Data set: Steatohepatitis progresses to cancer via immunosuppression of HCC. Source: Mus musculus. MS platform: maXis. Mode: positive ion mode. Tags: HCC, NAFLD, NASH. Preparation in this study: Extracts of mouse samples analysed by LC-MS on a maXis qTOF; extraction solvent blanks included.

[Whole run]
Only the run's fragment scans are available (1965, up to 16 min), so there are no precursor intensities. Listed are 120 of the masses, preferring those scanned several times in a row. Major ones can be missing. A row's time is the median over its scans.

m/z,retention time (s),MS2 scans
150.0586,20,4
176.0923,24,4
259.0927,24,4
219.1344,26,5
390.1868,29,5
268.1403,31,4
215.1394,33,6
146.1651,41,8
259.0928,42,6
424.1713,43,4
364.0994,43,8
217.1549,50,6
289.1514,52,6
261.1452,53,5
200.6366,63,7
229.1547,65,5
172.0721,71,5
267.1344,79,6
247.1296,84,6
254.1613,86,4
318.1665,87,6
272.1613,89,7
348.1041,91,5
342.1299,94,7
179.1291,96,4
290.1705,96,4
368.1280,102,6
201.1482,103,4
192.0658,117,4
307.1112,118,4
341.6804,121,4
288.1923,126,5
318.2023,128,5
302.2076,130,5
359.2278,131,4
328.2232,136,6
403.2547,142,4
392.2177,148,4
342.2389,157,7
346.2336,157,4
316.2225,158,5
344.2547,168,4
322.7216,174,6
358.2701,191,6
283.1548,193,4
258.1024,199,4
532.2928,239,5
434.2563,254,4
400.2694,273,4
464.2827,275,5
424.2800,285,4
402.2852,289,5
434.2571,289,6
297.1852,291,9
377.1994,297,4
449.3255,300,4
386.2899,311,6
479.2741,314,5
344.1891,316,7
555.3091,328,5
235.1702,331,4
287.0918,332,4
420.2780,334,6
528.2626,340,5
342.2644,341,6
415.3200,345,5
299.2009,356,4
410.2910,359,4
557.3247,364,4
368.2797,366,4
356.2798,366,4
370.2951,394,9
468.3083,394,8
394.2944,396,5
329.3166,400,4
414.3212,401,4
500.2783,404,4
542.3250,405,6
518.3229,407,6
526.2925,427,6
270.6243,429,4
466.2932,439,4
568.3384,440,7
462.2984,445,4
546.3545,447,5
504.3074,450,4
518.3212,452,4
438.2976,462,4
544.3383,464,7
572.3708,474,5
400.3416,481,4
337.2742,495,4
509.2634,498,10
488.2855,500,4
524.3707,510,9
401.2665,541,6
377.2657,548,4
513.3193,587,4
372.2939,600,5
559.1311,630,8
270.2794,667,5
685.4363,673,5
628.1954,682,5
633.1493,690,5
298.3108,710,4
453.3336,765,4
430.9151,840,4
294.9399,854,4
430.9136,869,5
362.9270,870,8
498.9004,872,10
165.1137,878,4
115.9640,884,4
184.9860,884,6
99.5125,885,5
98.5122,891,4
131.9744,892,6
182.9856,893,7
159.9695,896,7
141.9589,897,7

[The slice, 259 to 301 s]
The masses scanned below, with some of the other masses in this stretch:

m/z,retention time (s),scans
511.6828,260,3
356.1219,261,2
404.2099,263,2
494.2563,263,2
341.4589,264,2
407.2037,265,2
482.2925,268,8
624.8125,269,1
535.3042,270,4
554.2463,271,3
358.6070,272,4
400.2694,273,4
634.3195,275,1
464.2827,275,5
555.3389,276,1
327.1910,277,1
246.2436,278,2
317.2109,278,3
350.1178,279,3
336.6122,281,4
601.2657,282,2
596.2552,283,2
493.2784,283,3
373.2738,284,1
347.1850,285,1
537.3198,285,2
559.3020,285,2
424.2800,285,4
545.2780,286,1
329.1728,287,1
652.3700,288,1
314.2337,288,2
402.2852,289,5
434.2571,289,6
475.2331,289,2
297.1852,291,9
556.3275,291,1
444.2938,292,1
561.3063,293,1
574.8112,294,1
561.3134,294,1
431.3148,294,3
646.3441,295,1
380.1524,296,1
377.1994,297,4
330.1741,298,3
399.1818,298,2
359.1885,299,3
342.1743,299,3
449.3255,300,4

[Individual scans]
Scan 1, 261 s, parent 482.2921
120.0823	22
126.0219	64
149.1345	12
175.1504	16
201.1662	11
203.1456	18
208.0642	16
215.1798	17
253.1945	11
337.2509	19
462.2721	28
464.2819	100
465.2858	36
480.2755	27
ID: Best ion formula, uncertain: C26H44NO5S+. This ion alone may not settle the call.
Peaks:
120.0823 C8H10N+
126.0219 C2H8NO3S+
175.1504 C10H23S+
201.1662 C12H25S+
203.1456 C11H23OS+
208.0642 C7H14NO4S+
215.1798 C16H23+
253.1945 C19H25+
337.2509 C24H33O+
464.2819 C26H42NO4S+ (loss of H2O)

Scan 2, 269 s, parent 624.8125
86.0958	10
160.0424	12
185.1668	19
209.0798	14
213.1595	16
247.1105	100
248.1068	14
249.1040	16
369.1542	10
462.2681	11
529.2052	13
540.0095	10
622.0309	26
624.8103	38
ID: By mass alone: 86.0958 C5H12N+. No formula scored well. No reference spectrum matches.

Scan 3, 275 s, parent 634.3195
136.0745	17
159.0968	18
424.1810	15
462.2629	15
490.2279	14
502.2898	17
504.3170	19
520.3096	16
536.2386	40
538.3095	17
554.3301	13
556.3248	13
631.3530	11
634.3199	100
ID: Best ion formula, uncertain: C32H45N5NaO7+. This ion alone may not settle the call.
Peaks:
556.3248 C31H43N5NaO3+ (loss of CH2O4)

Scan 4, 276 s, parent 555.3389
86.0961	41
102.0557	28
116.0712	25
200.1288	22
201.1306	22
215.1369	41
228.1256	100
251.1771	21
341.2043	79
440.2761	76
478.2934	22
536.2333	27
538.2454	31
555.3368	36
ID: C27H47N4O8+; most likely C27H46N4O8 as [M+H]+. No structure assigned. A better scan would help confirm this.
Peaks:
86.0961 C5H12N+
102.0557 C4H8NO2+
116.0712 C5H10NO2+
200.1288 C10H18NO3+
215.1369 C10H19N2O3+
440.2761 C22H38N3O6+
478.2934 C25H40N3O6+ (loss of C2H7NO2)
555.3368 precursor

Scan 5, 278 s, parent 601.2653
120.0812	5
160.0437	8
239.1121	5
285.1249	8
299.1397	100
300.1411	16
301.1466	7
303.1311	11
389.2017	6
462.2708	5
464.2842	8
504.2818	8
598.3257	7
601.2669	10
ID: Best ion formula, uncertain: C33H37N4O7+. Likely class: Tetrapyrroles and derivatives.
Peaks:
120.0812 C8H10N+
601.2669 precursor

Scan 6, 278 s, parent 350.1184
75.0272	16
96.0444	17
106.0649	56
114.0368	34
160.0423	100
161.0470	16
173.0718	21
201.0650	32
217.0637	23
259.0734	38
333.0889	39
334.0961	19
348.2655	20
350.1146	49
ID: [M+H]+ of C16H19N3O4S; a weak lead is Ampicillin, CC1(C)SC2C(NC(=O)C(N)c3ccccc3)C(=O)N2C1C(=O)O or something close to it.
Peaks:
75.0272 C3H7S+
96.0444 C5H6NO+
106.0649 C7H8N+
114.0368 C5H8NS+
160.0423 C6H10NO2S+
173.0718 C10H9N2O+
201.0650 C11H9N2O2+
217.0637 C8H13N2O3S+
333.0889 C16H17N2O4S+ (loss of NH3)
350.1146 precursor

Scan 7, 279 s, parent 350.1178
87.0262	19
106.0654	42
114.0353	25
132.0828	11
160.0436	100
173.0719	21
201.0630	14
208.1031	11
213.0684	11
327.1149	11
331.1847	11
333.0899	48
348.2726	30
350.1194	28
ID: [M+H]+ of C16H19N3O4S; a weak lead is Ampicillin, CC1(C)SC2C(NC(=O)C(N)c3ccccc3)C(=O)N2C1C(=O)O or something close to it.
Peaks:
87.0262 C4H7S+
106.0654 C7H8N+
132.0828 C6H14NS+
160.0436 C6H10NO2S+
173.0719 C10H9N2O+
213.0684 C9H13N2O2S+
333.0899 C16H17N2O4S+ (loss of NH3)
350.1194 precursor

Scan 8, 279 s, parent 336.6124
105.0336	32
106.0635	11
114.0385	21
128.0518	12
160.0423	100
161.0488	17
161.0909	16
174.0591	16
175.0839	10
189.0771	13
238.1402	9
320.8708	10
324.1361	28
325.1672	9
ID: No formula scored well. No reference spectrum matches.

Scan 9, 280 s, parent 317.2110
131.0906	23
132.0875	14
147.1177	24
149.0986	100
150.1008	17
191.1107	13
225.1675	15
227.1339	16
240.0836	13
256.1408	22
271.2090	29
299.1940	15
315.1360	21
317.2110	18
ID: Best ion formula, uncertain: C20H29O3+. Some main peaks are unassigned, so the spectrum may be mixed.

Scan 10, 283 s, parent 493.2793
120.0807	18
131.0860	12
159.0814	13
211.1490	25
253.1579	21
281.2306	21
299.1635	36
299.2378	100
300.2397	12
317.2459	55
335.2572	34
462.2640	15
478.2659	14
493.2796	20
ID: Losses from the precursor: C6H8O6 to 317.2459. By mass alone: 131.0860 C10H11+. No formula scored well. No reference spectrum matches.

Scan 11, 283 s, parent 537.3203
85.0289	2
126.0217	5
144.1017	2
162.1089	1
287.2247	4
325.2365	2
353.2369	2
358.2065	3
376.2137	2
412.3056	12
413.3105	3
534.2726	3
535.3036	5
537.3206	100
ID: C25H49N2O8S+; most likely C25H48N2O8S as [M+H]+. No structure assigned.
Candidates for C25H48N2O8S [M+H]+, with the chance of each:
C[N+](C)(C)CC(CC(=O)[O-])OC(=O)CCCCCCCCCCCCCCC(=O)NCCS(=O)(=O)O (in silico), p=0.19
something else, p=0.81
Peaks:
85.0289 C4H5O2+
126.0217 C2H8NO3S+
144.1017 C7H14NO2+
353.2369 C17H37O5S+
358.2065 C18H32NO4S+
376.2137 C18H34NO5S+
412.3056 C23H42NO5+
537.3206 precursor

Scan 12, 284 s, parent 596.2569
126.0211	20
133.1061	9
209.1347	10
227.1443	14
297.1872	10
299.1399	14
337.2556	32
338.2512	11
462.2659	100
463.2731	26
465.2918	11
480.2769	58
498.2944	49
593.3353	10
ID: [M+H]+ of C26H45NO10S2; a weak lead is 3-Sulfocholyltaurine, CC(CCC(=O)NCCS(=O)(=O)O)C1CCC2C3C(O)CC4CC(OS(=O)(=O)O)CCC4(C)C3CC(O)C12C or something close to it. Likely class: Steroids and steroid derivatives.
Candidates for C26H45NO10S2 [M+H]+, with the chance of each:
3-Sulfocholyltaurine, CC(CCC(=O)NCCS(=O)(=O)O)C1CCC2C3C(O)CC4CC(OS(=O)(=O)O)CCC4(C)C3CC(O)C12C, p=0.32
CC(CCC(=O)NCCS(=O)(=O)O)C1CCC2C3C(OS(=O)(=O)O)CC4CC(O)CCC4(C)C3CC(O)C12C, p=0.07
CC(CCC(=O)NCCS(=O)(=O)O)C1CCC2C3C(OS(=O)(=O)O)C(O)C4CC(O)CCC4(C)C3CCC12C, p=0.03
something else, p=0.58
Peaks:
126.0211 C2H8NO3S+
133.1061 C7H17S+
209.1347 C13H21S+
463.2731 C23H43O7S+

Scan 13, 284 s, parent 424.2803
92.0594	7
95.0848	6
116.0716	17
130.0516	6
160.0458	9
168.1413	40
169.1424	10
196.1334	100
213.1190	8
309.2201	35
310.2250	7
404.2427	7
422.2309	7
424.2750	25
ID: C22H38N3O5+; most likely C22H37N3O5 as [M+H]+. No structure assigned. A better scan would help confirm this.
Peaks:
95.0848 C7H11+
116.0716 C5H10NO2+
196.1334 C11H18NO2+

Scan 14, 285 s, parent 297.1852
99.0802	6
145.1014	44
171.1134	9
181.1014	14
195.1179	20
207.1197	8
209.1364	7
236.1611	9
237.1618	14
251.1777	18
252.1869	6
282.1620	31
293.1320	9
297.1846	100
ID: Ion formula C20H25O2+; adduct and structure open.
Peaks:
99.0802 C6H11O+
145.1014 C11H13+
181.1014 C14H13+
195.1179 C15H15+
237.1618 C18H21+ (loss of C2H4O2)
251.1777 C19H23+ (loss of CH2O2)
297.1846 precursor

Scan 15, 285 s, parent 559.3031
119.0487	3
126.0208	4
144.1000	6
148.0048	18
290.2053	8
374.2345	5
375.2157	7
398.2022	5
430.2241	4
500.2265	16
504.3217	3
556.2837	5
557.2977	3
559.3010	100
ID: Appears at about the same time as scan 11, and together they fit one molecule, C25H48N2O8S, as [M+H]+ there and [M+Na]+ here. The ion is then C25H48N2NaO8S+.
Peaks:
119.0487 C8H7O+
126.0208 C2H8NO3S+
144.1000 C7H14NO2+
500.2265 C22H39NNaO8S+ (loss of C3H9N)
559.3010 precursor

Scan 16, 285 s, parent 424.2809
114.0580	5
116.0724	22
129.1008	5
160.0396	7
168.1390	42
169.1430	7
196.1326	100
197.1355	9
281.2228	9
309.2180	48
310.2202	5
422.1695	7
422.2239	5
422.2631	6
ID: C22H38N3O5+; most likely C22H37N3O5 as [M+H]+. No structure assigned.
Peaks:
129.1008 C6H13N2O+
160.0396 C9H6NO2+
168.1390 C10H18NO+
196.1326 C11H18NO2+
281.2228 C16H29N2O2+
309.2180 C17H29N2O3+

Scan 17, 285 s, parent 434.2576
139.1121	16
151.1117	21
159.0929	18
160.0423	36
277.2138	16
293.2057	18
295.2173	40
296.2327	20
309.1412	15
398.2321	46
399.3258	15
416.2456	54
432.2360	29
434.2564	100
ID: Best ion formula, uncertain: C21H40NO6S+. This spectrum alone may not be enough to confirm it.
Peaks:
139.1121 C9H15O+
151.1117 C10H15O+
160.0423 C6H10NO2S+
277.2138 C18H29O2+
398.2321 C21H36NO4S+ (loss of 2 H2O)
416.2456 C21H38NO5S+ (loss of H2O)
434.2564 precursor

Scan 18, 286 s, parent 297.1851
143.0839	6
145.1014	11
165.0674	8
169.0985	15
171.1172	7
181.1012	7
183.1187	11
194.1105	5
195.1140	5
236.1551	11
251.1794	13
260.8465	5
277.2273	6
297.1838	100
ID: Losses from the precursor: CH2O2 to 251.1794. By mass alone: 145.1014 C11H13+. No formula scored well. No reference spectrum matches.

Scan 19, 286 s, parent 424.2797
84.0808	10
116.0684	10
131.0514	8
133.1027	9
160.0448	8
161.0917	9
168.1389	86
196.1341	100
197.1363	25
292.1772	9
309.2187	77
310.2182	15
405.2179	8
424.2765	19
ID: C22H38N3O5+; most likely C22H37N3O5 as [M+H]+. No structure assigned.
Peaks:
84.0808 C5H10N+
133.1027 C10H13+
161.0917 C6H13N2O3+
168.1389 C10H18NO+
196.1341 C11H18NO2+
309.2187 C17H29N2O3+
310.2182 C21H28NO+
424.2765 precursor

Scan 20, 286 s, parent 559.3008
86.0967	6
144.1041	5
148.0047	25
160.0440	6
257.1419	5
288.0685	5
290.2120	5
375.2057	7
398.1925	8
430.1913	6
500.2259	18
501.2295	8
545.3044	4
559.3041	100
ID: Comes out with scan 11, and together they fit one molecule, C25H48N2O8S, as [M+H]+ there and [M+Na]+ here. From this scan alone: Losses from the precursor: C3H9N to 500.2259. By mass alone: 86.0967 C5H12N+. Commonly read as 86.0967 (leucine or isoleucine immonium), though other structures fit. No formula scored well. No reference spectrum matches.

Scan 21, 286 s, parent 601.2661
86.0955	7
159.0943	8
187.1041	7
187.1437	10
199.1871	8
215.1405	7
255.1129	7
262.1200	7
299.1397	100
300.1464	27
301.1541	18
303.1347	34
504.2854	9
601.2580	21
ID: Best ion formula, uncertain: C33H37N4O7+. Likely class: Tetrapyrroles and derivatives.
Peaks:
86.0955 C5H12N+
187.1437 C9H19N2O2+
255.1129 C15H15N2O2+
301.1541 C17H21N2O3+
601.2580 precursor

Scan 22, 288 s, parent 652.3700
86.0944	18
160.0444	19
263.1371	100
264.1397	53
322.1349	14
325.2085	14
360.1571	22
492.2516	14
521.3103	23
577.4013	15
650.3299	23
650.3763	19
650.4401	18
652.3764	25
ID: Best ion formula, uncertain: C35H50N5O7+. This ion alone may not settle the call.
Peaks:
264.1397 C18H18NO+
521.3103 C30H41N4O4+
652.3764 precursor

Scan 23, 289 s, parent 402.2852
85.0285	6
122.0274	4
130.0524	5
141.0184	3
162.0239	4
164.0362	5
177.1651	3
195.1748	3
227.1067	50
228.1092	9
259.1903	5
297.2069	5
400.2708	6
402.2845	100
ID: Best ion formula, uncertain: C21H40NO6+. A better scan would help confirm this.

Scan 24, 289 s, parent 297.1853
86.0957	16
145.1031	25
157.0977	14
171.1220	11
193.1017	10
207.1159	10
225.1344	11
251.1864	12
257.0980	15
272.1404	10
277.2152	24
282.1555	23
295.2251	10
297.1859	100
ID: By mass alone: 86.0957 C5H12N+. Commonly read as 86.0957 (leucine or isoleucine immonium), though other structures fit. No formula scored well. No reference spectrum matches.

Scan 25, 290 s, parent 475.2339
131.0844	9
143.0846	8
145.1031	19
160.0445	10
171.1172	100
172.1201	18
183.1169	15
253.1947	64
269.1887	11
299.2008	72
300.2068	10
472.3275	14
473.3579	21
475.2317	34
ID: Best ion formula, uncertain: C26H35O8+. A better scan would help confirm this.
Peaks:
131.0844 C10H11+
143.0846 C11H11+
171.1172 C13H15+
183.1169 C14H15+
253.1947 C19H25+
269.1887 C19H25O+
299.2008 C20H27O2+
475.2317 precursor

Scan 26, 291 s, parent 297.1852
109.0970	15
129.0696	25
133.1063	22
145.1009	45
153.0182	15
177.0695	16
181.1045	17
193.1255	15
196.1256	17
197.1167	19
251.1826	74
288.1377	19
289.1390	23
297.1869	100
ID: Best ion formula, uncertain: C20H25O2+. Some main peaks are unassigned, so the spectrum may be mixed.

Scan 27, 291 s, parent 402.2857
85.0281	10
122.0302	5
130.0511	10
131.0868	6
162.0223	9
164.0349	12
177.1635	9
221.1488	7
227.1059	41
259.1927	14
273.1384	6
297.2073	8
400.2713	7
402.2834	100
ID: Best ion formula, uncertain: C21H40NO6+. A better scan would help confirm this.

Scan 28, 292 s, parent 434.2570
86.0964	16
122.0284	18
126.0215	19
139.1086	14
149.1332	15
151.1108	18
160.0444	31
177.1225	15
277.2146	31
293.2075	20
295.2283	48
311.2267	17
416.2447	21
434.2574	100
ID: Losses from the precursor: H2O to 416.2447. By mass alone: 149.1332 C11H17+, 86.0964 C5H12N+. Commonly read as 86.0964 (leucine or isoleucine immonium), though other structures fit. No formula scored well. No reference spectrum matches.

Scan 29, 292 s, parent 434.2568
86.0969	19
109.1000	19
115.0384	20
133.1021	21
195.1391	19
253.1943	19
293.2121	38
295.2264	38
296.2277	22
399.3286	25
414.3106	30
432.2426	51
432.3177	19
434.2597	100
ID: By mass alone: 86.0969 C5H12N+. Commonly read as 86.0969 (leucine or isoleucine immonium), though other structures fit. Formula candidates: C21H40NO6S+, score 0.39. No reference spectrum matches.

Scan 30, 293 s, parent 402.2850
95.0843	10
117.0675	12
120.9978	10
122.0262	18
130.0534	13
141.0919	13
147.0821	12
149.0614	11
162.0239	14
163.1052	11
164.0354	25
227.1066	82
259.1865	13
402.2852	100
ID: Best ion formula, uncertain: C21H40NO6+. A better scan would help confirm this. Some main peaks are unassigned, so the spectrum may be mixed.

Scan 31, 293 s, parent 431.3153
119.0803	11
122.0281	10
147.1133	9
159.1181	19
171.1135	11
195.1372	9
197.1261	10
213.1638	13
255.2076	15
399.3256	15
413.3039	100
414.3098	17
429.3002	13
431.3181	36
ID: Ion formula C27H43O4+; adduct and structure open.
Peaks:
159.1181 C12H15+
195.1372 C12H19O2+
213.1638 C16H21+
413.3039 C27H41O3+ (loss of H2O)
431.3181 precursor

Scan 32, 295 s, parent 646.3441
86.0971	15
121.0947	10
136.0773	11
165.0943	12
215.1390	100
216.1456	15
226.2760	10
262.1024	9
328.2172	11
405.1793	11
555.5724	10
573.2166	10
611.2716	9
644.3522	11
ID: By mass alone: 86.0971 C5H12N+. No formula scored well. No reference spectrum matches.

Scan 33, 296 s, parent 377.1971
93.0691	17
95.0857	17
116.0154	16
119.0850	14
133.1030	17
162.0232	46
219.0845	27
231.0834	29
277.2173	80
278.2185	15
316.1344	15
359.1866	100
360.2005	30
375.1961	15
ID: Tentatively CNCC(O)c1ccc(Cl)c(C(=O)NCC23CC4CC(CC(C4)C2)C3)c1 (C21H29ClN2O2, [M+H]+). A better scan would help confirm this.
Candidates for C21H29ClN2O2 [M+H]+, with the chance of each:
CNCC(O)c1ccc(Cl)c(C(=O)NCC23CC4CC(CC(C4)C2)C3)c1, p=0.55
something else, p=0.45
Peaks:
93.0691 C7H9+
95.0857 C7H11+
119.0850 C9H11+
277.2173 C18H29O2+ (loss of C3HClN2)
359.1866 C21H28ClN2O+ (loss of H2O)

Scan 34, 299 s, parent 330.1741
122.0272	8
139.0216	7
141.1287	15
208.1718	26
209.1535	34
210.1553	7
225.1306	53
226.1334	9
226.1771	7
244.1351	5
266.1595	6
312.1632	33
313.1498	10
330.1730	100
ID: C16H28NO4S+; most likely C16H27NO4S as [M+H]+. No structure assigned. Likely class: Carboxylic acids and derivatives.
Peaks:
122.0272 C3H8NO2S+
139.0216 C7H7OS+
141.1287 C9H17O+
209.1535 C13H21O2+
225.1306 C13H21OS+
266.1595 C15H24NOS+ (loss of CH2O2 + H2O)
312.1632 C16H26NO3S+ (loss of H2O)
313.1498 C16H25O4S+ (loss of NH3)
330.1730 precursor

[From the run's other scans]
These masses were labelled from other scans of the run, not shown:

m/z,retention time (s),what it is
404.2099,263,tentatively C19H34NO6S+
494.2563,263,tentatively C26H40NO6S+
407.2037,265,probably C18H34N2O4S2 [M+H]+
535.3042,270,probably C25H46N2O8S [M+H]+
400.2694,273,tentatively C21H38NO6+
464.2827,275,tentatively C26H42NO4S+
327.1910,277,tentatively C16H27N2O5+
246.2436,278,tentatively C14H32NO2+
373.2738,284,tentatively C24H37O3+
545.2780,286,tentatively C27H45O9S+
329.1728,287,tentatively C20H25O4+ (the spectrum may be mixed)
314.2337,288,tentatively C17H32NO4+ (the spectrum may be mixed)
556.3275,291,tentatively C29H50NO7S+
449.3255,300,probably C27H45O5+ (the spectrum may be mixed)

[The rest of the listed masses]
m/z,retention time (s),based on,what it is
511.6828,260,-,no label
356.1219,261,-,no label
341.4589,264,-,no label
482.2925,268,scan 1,tentatively C26H44NO5S+
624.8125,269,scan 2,no label
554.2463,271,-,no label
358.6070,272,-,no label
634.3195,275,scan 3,tentatively C32H45N5NaO7+
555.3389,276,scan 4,probably C27H46N4O8 [M+H]+
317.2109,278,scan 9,tentatively C20H29O3+ (the spectrum may be mixed)
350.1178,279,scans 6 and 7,"tentatively Ampicillin or an isomer, C16H19N3O4S [M+H]+"
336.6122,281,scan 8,no label
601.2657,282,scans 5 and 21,tentatively C33H37N4O7+
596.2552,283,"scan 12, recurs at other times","tentatively 3-Sulfocholyltaurine or an isomer, C26H45NO10S2 [M+H]+ (perhaps background, or a peak's tail)"
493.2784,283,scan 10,no label
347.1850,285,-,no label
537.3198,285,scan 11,probably C25H48N2O8S [M+H]+
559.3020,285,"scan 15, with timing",probably [M+Na]+ of the molecule that gives 537.3198 (C25H48N2O8S)
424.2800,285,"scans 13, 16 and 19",probably C22H37N3O5 [M+H]+
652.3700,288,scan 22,tentatively C35H50N5O7+
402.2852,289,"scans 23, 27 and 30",tentatively C21H40NO6+
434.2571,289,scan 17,tentatively C21H40NO6S+
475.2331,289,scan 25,tentatively C26H35O8+
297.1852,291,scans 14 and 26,C20H25O2+
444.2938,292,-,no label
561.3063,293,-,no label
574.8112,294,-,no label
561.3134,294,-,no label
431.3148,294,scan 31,C27H43O4+
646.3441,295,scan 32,no label
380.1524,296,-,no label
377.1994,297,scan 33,"tentatively CNCC(O)c1ccc(Cl)c(C(=O)NCC23CC4CC(CC(C4)C2)C3)c1, C21H29ClN2O2 [M+H]+"
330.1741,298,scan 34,probably C16H27NO4S [M+H]+
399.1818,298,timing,probably [M+Na]+ of the molecule that gives 377.1994 (C21H29ClN2O2)
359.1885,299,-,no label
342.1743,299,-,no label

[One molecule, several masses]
- At 285 s, 2 masses probably come from one molecule, C25H48N2O8S: 537.3198 [M+H]+ and 559.3020 [M+Na]+.
- At 297 s, 2 masses probably come from one molecule, tentatively CNCC(O)c1ccc(Cl)c(C(=O)NCC23CC4CC(CC(C4)C2)C3)c1 (C21H29ClN2O2): 377.1994 [M+H]+ and 399.1818 [M+Na]+.